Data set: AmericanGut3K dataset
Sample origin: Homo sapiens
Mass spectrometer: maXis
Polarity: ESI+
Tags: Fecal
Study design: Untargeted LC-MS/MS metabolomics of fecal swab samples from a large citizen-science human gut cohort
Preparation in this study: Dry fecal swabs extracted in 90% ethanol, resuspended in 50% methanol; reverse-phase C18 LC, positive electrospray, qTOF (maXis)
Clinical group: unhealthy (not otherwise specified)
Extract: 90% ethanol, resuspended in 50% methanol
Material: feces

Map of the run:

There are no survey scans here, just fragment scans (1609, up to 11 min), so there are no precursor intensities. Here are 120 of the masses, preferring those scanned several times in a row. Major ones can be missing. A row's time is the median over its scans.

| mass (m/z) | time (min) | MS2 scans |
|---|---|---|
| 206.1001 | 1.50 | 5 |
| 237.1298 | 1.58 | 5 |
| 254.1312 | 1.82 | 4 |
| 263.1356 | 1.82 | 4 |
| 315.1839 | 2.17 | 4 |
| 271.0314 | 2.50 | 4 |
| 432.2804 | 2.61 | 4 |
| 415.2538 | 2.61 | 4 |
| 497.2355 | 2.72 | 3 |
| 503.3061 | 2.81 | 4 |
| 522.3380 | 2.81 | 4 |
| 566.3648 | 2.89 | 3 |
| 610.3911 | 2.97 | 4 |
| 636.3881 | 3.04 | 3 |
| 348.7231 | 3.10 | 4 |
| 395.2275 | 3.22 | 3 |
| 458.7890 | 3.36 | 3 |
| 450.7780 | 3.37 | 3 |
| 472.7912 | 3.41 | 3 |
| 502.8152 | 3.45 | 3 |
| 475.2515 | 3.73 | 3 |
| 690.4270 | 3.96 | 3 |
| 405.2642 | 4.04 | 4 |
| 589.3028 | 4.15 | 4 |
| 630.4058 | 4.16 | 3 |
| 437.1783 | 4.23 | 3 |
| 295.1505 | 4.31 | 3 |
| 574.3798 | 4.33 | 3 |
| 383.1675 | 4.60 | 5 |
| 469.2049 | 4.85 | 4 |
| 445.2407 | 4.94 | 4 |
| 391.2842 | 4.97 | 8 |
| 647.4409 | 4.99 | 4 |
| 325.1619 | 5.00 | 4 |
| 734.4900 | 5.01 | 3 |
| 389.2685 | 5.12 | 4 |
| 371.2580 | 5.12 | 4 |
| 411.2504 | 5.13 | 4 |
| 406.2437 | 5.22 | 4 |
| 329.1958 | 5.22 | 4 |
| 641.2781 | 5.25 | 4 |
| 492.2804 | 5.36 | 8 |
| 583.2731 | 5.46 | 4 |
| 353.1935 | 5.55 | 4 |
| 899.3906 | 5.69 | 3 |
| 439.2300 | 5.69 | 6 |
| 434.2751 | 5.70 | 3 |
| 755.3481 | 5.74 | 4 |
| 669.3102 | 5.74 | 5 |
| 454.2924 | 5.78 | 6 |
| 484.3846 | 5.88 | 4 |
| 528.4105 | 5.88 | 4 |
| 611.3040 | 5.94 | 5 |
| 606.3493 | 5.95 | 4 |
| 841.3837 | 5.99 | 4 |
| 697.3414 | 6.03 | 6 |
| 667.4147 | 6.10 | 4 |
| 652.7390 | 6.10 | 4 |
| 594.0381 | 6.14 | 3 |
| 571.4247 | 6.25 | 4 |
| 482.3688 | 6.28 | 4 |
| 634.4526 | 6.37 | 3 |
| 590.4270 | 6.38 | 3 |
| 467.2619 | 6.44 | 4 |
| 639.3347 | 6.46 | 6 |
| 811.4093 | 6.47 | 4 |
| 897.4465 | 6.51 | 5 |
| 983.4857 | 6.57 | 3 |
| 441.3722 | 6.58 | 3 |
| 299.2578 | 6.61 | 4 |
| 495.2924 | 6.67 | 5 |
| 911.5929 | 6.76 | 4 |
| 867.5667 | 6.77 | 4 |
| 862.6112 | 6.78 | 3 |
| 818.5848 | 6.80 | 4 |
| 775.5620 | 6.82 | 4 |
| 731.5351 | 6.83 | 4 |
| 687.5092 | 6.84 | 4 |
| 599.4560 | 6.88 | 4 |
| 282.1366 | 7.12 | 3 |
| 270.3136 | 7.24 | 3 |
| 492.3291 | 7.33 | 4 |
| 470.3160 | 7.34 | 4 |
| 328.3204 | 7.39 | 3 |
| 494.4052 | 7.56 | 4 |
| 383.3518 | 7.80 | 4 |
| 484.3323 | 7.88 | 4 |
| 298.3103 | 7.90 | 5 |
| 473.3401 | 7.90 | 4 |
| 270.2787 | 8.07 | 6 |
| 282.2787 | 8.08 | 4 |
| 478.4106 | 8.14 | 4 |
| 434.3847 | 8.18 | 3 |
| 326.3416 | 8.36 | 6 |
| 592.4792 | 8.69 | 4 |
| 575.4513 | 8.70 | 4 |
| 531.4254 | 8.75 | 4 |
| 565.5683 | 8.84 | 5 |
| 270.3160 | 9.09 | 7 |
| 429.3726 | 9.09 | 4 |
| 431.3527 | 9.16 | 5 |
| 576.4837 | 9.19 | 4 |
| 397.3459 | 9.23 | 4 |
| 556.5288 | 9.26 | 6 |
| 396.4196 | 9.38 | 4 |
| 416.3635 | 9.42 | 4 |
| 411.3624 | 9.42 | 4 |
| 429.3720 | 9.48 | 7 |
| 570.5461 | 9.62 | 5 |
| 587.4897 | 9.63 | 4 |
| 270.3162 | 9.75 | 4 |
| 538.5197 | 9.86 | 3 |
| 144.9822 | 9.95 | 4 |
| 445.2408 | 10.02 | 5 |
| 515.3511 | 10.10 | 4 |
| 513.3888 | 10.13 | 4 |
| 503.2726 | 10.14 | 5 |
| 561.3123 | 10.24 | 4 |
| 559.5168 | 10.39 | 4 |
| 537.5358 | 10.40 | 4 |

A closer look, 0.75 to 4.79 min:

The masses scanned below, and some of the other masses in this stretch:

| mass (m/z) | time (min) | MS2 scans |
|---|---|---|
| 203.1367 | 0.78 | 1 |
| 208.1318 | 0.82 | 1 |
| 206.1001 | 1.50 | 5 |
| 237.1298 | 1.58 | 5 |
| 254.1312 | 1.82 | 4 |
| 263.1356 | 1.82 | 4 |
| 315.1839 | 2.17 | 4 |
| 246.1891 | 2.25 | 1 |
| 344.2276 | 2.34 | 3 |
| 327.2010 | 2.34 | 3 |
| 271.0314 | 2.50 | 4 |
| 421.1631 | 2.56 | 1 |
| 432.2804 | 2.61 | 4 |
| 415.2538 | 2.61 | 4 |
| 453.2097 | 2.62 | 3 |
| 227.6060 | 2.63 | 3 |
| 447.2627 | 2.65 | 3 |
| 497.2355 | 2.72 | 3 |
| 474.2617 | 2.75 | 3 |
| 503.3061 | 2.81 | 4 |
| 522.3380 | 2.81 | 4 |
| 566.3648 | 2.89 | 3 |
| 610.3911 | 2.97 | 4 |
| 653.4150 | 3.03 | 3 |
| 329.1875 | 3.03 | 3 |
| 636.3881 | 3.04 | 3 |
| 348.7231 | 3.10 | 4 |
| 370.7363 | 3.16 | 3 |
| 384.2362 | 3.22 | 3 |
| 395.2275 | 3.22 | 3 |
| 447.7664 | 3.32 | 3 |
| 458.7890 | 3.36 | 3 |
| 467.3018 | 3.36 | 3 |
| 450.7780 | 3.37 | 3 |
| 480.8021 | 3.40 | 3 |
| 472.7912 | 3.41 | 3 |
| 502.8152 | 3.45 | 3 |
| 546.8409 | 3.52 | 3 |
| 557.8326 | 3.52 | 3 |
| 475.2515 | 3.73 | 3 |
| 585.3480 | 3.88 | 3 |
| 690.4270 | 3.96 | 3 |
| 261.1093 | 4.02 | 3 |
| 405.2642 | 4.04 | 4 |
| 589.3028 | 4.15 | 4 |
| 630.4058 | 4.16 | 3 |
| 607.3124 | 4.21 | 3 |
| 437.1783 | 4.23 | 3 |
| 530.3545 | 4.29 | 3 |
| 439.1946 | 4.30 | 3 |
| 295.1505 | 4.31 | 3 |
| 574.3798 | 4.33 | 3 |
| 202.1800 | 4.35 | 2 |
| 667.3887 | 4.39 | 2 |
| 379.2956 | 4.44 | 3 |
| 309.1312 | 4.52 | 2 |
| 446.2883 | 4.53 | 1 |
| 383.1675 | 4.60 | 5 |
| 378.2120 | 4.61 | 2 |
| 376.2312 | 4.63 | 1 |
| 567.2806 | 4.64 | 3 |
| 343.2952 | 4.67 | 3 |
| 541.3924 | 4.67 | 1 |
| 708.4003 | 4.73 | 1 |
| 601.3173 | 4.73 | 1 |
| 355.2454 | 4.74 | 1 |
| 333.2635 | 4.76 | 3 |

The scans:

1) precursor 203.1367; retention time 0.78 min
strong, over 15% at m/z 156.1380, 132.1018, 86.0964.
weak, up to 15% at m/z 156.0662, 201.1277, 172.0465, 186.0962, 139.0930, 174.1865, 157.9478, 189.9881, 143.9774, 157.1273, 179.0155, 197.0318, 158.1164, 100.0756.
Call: Not annotated.

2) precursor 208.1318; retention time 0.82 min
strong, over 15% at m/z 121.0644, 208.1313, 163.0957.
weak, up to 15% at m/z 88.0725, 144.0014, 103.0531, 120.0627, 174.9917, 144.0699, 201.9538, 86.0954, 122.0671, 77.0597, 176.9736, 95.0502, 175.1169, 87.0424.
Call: Tentative composition C12H18NO2+. The call may need more than this one scan. Estimated probability 0.68.
Annotated peaks:
208.1313: precursor
121.0644: C8H9O+ (C4H9NO lost)
103.0531: C8H7+
86.0954: C5H12N+
77.0597: C3H9O2+

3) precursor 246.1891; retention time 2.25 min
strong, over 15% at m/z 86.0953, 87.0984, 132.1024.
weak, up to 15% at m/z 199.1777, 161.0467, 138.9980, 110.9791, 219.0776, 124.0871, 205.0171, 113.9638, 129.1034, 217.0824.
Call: Ion C12H25N2O3+, likely [M+H]+ of C12H24N2O3; structure open. Estimated probability 0.83. Class: Carboxylic acids and derivatives. The selected precursor is its M+1 isotope peak.

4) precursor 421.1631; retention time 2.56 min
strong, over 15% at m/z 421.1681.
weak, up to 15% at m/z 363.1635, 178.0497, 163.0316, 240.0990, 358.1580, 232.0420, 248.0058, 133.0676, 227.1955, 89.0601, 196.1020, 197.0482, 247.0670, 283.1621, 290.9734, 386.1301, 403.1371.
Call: Low-mass fragments fit 89.0601 C4H9O2+.

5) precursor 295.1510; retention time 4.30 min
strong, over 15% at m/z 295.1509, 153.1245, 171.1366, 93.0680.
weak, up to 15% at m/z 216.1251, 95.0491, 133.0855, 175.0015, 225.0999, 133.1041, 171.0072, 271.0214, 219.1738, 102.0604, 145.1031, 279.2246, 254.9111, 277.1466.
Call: Tentative composition C14H24NaO5+. This scan alone may not settle the call.

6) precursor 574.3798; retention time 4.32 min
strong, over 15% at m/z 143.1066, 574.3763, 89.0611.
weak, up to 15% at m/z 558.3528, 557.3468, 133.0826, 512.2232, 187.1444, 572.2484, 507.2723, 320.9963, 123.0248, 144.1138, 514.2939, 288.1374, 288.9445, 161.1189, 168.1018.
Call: Tentative composition C26H56NO12+. Estimated probability 0.60.
Chance of each structure for C26H52O12 [M+NH4]+:
0.05 CCCCCC(=O)OCCOCCOCCOCCOCCOCCOCCOCCOCCOCCO
0.05 CCC(C)(C)C(=O)OCCOCCOCCOCCOCCOCCOCCOCCOCCOCCO
0.90 something else
Annotated peaks:
574.3763: precursor
168.1018: C9H14NO2+
143.1066: C8H15O2+

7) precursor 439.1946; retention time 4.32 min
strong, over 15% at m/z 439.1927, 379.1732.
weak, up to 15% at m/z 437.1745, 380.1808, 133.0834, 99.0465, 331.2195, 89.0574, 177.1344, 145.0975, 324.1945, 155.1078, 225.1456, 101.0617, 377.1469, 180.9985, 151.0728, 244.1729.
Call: Tentative composition C21H28N4NaO5+. Estimated probability 0.58.
Chance of each structure for C21H28N4O5 [M+Na]+:
0.20 COC(=O)C(NC(=O)N1CCc2nc[nH]c2C1c1cc(OC)cc(OC)c1)C(C)C
0.80 something else
Annotated peaks:
439.1927: precursor
379.1732: C19H24N4NaO3+ (C2H4O2 lost)
377.1469: C20H22N2NaO4+ (CH6N2O lost)
324.1945: C19H27NNaO2+
225.1456: C11H22NaO3+
177.1344: C6H17N4O2+
151.0728: C7H12NaO2+

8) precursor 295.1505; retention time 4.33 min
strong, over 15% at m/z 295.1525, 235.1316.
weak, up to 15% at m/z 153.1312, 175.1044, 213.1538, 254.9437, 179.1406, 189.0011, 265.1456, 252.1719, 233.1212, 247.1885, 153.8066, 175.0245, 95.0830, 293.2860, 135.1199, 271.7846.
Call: Tentative composition C14H24NaO5+. This scan alone may not settle the call.

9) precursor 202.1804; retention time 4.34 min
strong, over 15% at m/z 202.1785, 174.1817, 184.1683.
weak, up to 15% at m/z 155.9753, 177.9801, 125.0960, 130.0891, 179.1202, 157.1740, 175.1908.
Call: Tentative composition C11H24NO2+.

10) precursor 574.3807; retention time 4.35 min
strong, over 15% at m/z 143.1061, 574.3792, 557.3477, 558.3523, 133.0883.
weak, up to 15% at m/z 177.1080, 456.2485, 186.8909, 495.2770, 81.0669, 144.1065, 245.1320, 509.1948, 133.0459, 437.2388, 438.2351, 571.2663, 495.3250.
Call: Composition C26H56NO12+; not identified further. This scan alone may not settle the call.

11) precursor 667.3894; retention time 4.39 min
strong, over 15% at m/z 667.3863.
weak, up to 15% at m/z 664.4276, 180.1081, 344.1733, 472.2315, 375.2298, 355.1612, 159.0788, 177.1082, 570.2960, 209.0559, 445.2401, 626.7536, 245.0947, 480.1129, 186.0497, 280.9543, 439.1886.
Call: Tentative composition C30H60NaO14+. Another ion of the same compound would help confirm this.

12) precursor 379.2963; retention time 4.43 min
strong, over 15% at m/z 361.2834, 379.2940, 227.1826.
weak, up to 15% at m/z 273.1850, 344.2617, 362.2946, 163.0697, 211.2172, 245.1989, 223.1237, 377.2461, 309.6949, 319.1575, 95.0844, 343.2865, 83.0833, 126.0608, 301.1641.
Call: Tentative composition C22H39N2O3+. This scan alone may not settle the call. Estimated probability 0.82.
Annotated peaks:
379.2940: precursor
361.2834: C22H37N2O2+ (H2O lost)
211.2172: C13H27N2+
95.0844: C7H11+

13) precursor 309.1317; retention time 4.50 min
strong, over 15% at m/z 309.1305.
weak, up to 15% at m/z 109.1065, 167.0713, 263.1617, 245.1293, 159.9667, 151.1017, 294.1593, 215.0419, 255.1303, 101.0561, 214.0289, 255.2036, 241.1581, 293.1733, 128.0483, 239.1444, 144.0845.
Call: Tentative composition C14H22NaO6+. This scan alone may not settle the call.

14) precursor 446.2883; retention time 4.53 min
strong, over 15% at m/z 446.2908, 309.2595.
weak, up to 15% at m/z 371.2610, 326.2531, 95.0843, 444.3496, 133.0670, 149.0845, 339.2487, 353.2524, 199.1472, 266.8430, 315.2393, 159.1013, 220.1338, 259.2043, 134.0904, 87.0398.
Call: Tentative composition C26H40NO5+. This scan alone may not settle the call.

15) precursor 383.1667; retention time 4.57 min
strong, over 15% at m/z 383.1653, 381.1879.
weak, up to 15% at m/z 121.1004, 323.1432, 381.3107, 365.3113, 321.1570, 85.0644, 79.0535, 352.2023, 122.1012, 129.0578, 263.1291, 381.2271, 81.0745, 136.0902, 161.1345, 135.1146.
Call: Tentative composition C17H28NaO8+. This scan alone may not settle the call.

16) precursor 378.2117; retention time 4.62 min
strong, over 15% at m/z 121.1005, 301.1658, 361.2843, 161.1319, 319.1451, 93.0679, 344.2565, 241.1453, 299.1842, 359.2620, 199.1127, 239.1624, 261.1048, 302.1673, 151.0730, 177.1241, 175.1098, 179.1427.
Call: Tentative composition C17H32NO8+. This scan alone may not settle the call.

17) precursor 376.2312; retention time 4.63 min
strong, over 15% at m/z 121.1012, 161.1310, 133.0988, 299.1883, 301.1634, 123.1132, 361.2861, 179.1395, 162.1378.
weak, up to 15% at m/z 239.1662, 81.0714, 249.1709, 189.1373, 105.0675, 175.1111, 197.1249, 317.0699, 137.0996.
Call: Composition C18H34NO7+; not identified further. This scan alone may not settle the call.

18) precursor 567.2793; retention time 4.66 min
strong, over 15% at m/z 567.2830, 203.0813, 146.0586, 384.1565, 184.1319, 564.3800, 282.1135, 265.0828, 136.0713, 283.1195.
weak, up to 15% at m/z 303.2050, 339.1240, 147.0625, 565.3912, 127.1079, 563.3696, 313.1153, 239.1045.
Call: Unknown.

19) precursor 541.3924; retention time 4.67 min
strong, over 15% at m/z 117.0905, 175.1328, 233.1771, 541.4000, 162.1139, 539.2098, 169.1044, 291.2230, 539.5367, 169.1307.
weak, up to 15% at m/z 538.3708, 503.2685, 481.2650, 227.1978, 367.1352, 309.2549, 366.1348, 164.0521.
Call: Composition C27H57O10+; not identified further. This scan alone may not settle the call.

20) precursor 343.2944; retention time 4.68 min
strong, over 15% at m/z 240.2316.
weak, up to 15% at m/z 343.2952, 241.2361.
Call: Composition C19H39N2O3+; not identified further. Estimated probability 1.00. Class: Carboxylic acids and derivatives.
Annotated peaks:
343.2952: precursor
240.2316: C15H30NO+

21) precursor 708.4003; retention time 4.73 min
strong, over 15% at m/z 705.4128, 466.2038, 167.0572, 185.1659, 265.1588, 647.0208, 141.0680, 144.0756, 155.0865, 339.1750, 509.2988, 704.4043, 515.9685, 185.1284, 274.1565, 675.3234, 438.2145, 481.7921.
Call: Low-mass fragments fit 144.0756 C5H10N3O2+.

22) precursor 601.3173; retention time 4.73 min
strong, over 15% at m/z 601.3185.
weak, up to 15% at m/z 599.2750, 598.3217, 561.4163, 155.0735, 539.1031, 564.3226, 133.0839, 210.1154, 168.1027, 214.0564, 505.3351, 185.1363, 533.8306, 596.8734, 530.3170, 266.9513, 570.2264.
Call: Tentative composition C38H41N4O3+.

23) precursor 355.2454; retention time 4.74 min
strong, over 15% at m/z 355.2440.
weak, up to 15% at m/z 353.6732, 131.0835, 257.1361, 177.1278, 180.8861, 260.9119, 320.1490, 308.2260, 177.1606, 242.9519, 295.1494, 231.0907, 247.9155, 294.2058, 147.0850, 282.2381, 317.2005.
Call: Composition C18H36NaO5+; not identified further. Another ion of the same compound would help confirm this.

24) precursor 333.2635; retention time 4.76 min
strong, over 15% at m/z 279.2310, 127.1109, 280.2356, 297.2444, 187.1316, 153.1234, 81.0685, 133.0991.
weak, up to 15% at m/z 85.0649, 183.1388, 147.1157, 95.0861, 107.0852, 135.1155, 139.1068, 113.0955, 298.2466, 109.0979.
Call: Ion C18H37O5+, likely [M+H]+ of C18H36O5; structure open. Estimated probability 0.96. Class: Fatty Acyls.
Chance of each structure for C18H36O5 [M+H]+:
0.09 10,11,12-trihydroxyoctadecanoic acid, CCCCCCC(O)C(O)C(O)CCCCCCCCC(=O)O
0.04 9,11,12-trihydroxyoctadecanoic acid, CCCCCCC(O)C(O)CC(O)CCCCCCCC(=O)O
0.04 9,10,12-trihydroxyoctadecanoic acid, CCCCCCC(O)CC(O)C(O)CCCCCCCC(=O)O
0.03 Isophloionolic acid, O=C(O)CCCCCCCC(O)C(O)CCCCCCCCO
0.80 something else
Annotated peaks:
279.2310: C18H31O2+ (3 H2O lost)
187.1316: C10H19O3+
147.1157: C11H15+
135.1155: C10H15+
127.1109: C8H15O+
113.0955: C7H13O+
107.0852: C8H11+
95.0861: C7H11+
85.0649: C5H9O+

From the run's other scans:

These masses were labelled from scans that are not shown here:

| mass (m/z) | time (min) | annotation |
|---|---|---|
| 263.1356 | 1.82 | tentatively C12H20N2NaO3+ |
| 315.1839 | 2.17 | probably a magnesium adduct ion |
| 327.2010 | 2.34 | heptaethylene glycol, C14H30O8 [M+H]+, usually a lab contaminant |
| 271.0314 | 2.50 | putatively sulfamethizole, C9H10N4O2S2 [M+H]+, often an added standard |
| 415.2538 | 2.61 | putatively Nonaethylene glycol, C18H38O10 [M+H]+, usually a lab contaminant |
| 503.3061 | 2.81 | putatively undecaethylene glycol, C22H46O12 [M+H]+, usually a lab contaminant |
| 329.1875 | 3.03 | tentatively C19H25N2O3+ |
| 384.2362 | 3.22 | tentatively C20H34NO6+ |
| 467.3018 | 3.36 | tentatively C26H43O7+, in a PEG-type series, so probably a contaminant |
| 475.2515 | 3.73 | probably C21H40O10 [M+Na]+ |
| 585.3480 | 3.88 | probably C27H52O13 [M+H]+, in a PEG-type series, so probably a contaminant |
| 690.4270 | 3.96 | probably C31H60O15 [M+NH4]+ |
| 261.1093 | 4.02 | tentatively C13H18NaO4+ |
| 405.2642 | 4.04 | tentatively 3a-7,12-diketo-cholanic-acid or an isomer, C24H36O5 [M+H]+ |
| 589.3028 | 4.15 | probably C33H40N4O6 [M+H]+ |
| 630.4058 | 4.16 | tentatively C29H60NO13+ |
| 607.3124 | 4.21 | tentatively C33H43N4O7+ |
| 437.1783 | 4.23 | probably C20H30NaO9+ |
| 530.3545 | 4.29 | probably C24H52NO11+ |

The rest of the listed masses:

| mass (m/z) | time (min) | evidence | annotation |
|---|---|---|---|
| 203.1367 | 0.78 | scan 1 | unknown |
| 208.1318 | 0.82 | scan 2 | tentatively C12H18NO2+ |
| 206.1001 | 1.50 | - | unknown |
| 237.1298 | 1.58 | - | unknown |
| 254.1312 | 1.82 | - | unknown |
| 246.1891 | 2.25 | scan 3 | perhaps an isotope peak of C12H25N2O3+ |
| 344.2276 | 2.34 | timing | probably [M+NH4]+ of the molecule that gives 327.2010 (heptaethylene glycol), usually a lab contaminant |
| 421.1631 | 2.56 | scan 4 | unknown |
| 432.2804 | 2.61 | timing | probably [M+NH4]+ of the molecule that gives 415.2538 (putatively Nonaethylene glycol), usually a lab contaminant |
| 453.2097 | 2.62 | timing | probably [M+K]+ of the molecule that gives 415.2538 (putatively Nonaethylene glycol), usually a lab contaminant |
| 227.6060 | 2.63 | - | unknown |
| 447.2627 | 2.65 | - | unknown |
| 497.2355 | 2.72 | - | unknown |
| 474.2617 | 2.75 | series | likely a PEG-type polymer or detergent, in a series with steps of C2H4O |
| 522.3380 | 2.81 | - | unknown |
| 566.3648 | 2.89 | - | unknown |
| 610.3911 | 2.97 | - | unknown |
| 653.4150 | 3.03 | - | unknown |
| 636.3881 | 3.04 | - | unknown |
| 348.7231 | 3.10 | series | likely a PEG-type polymer or detergent, in a series with steps of C2H4O |
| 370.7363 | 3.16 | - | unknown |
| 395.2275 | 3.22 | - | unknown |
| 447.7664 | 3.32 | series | likely a PEG-type polymer or detergent, in a series with steps of C2H4O |
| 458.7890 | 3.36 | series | likely a PEG-type polymer or detergent, in a series with steps of C2H4O |
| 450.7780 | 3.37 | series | likely a PEG-type polymer or detergent, in a series with steps of C2H4O |
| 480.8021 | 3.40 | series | likely a PEG-type polymer or detergent, in a series with steps of C2H4O |
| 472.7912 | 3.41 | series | likely a PEG-type polymer or detergent, in a series with steps of C2H4O |
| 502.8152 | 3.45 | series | likely a PEG-type polymer or detergent, in a series with steps of C2H4O |
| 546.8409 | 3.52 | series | likely a PEG-type polymer or detergent, in a series with steps of C2H4O |
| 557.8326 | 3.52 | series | likely a PEG-type polymer or detergent, in a series with steps of C2H4O |
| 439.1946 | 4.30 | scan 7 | tentatively C21H28N4NaO5+ |
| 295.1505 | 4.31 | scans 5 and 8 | tentatively C14H24NaO5+ |
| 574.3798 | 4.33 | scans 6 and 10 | tentatively C26H56NO12+ |
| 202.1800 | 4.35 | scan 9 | tentatively C11H24NO2+ |
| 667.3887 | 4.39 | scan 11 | tentatively C30H60NaO14+ |
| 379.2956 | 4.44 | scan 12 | tentatively C22H39N2O3+ |
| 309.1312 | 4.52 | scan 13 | tentatively C14H22NaO6+ |
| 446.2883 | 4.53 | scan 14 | tentatively C26H40NO5+ |
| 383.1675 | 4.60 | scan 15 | tentatively C17H28NaO8+ |
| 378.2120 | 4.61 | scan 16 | tentatively C17H32NO8+ |
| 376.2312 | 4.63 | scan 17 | probably C18H34NO7+ |
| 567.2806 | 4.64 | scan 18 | unknown |
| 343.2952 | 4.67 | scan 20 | C19H39N2O3+ |
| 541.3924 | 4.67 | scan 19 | probably C27H57O10+ |
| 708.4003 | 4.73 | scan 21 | unknown |
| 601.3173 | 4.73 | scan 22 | tentatively C38H41N4O3+ |
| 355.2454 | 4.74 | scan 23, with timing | probably [M+Na]+ of the molecule that gives 333.2635 (C18H36O5) |
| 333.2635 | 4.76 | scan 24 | probably C18H36O5 [M+H]+ |

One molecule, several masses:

- At 2.34 min, 2 masses probably come from one molecule, heptaethylene glycol (C14H30O8), usually a lab contaminant: 327.2010 [M+H]+ and 344.2276 [M+NH4]+.
- At 2.61 min, 3 masses probably come from one molecule, putatively Nonaethylene glycol (C18H38O10), usually a lab contaminant: 415.2538 [M+H]+, 432.2804 [M+NH4]+ and 453.2097 [M+K]+.
- At 4.76 min, 2 masses probably come from one molecule, C18H36O5: 333.2635 [M+H]+ and 355.2454 [M+Na]+.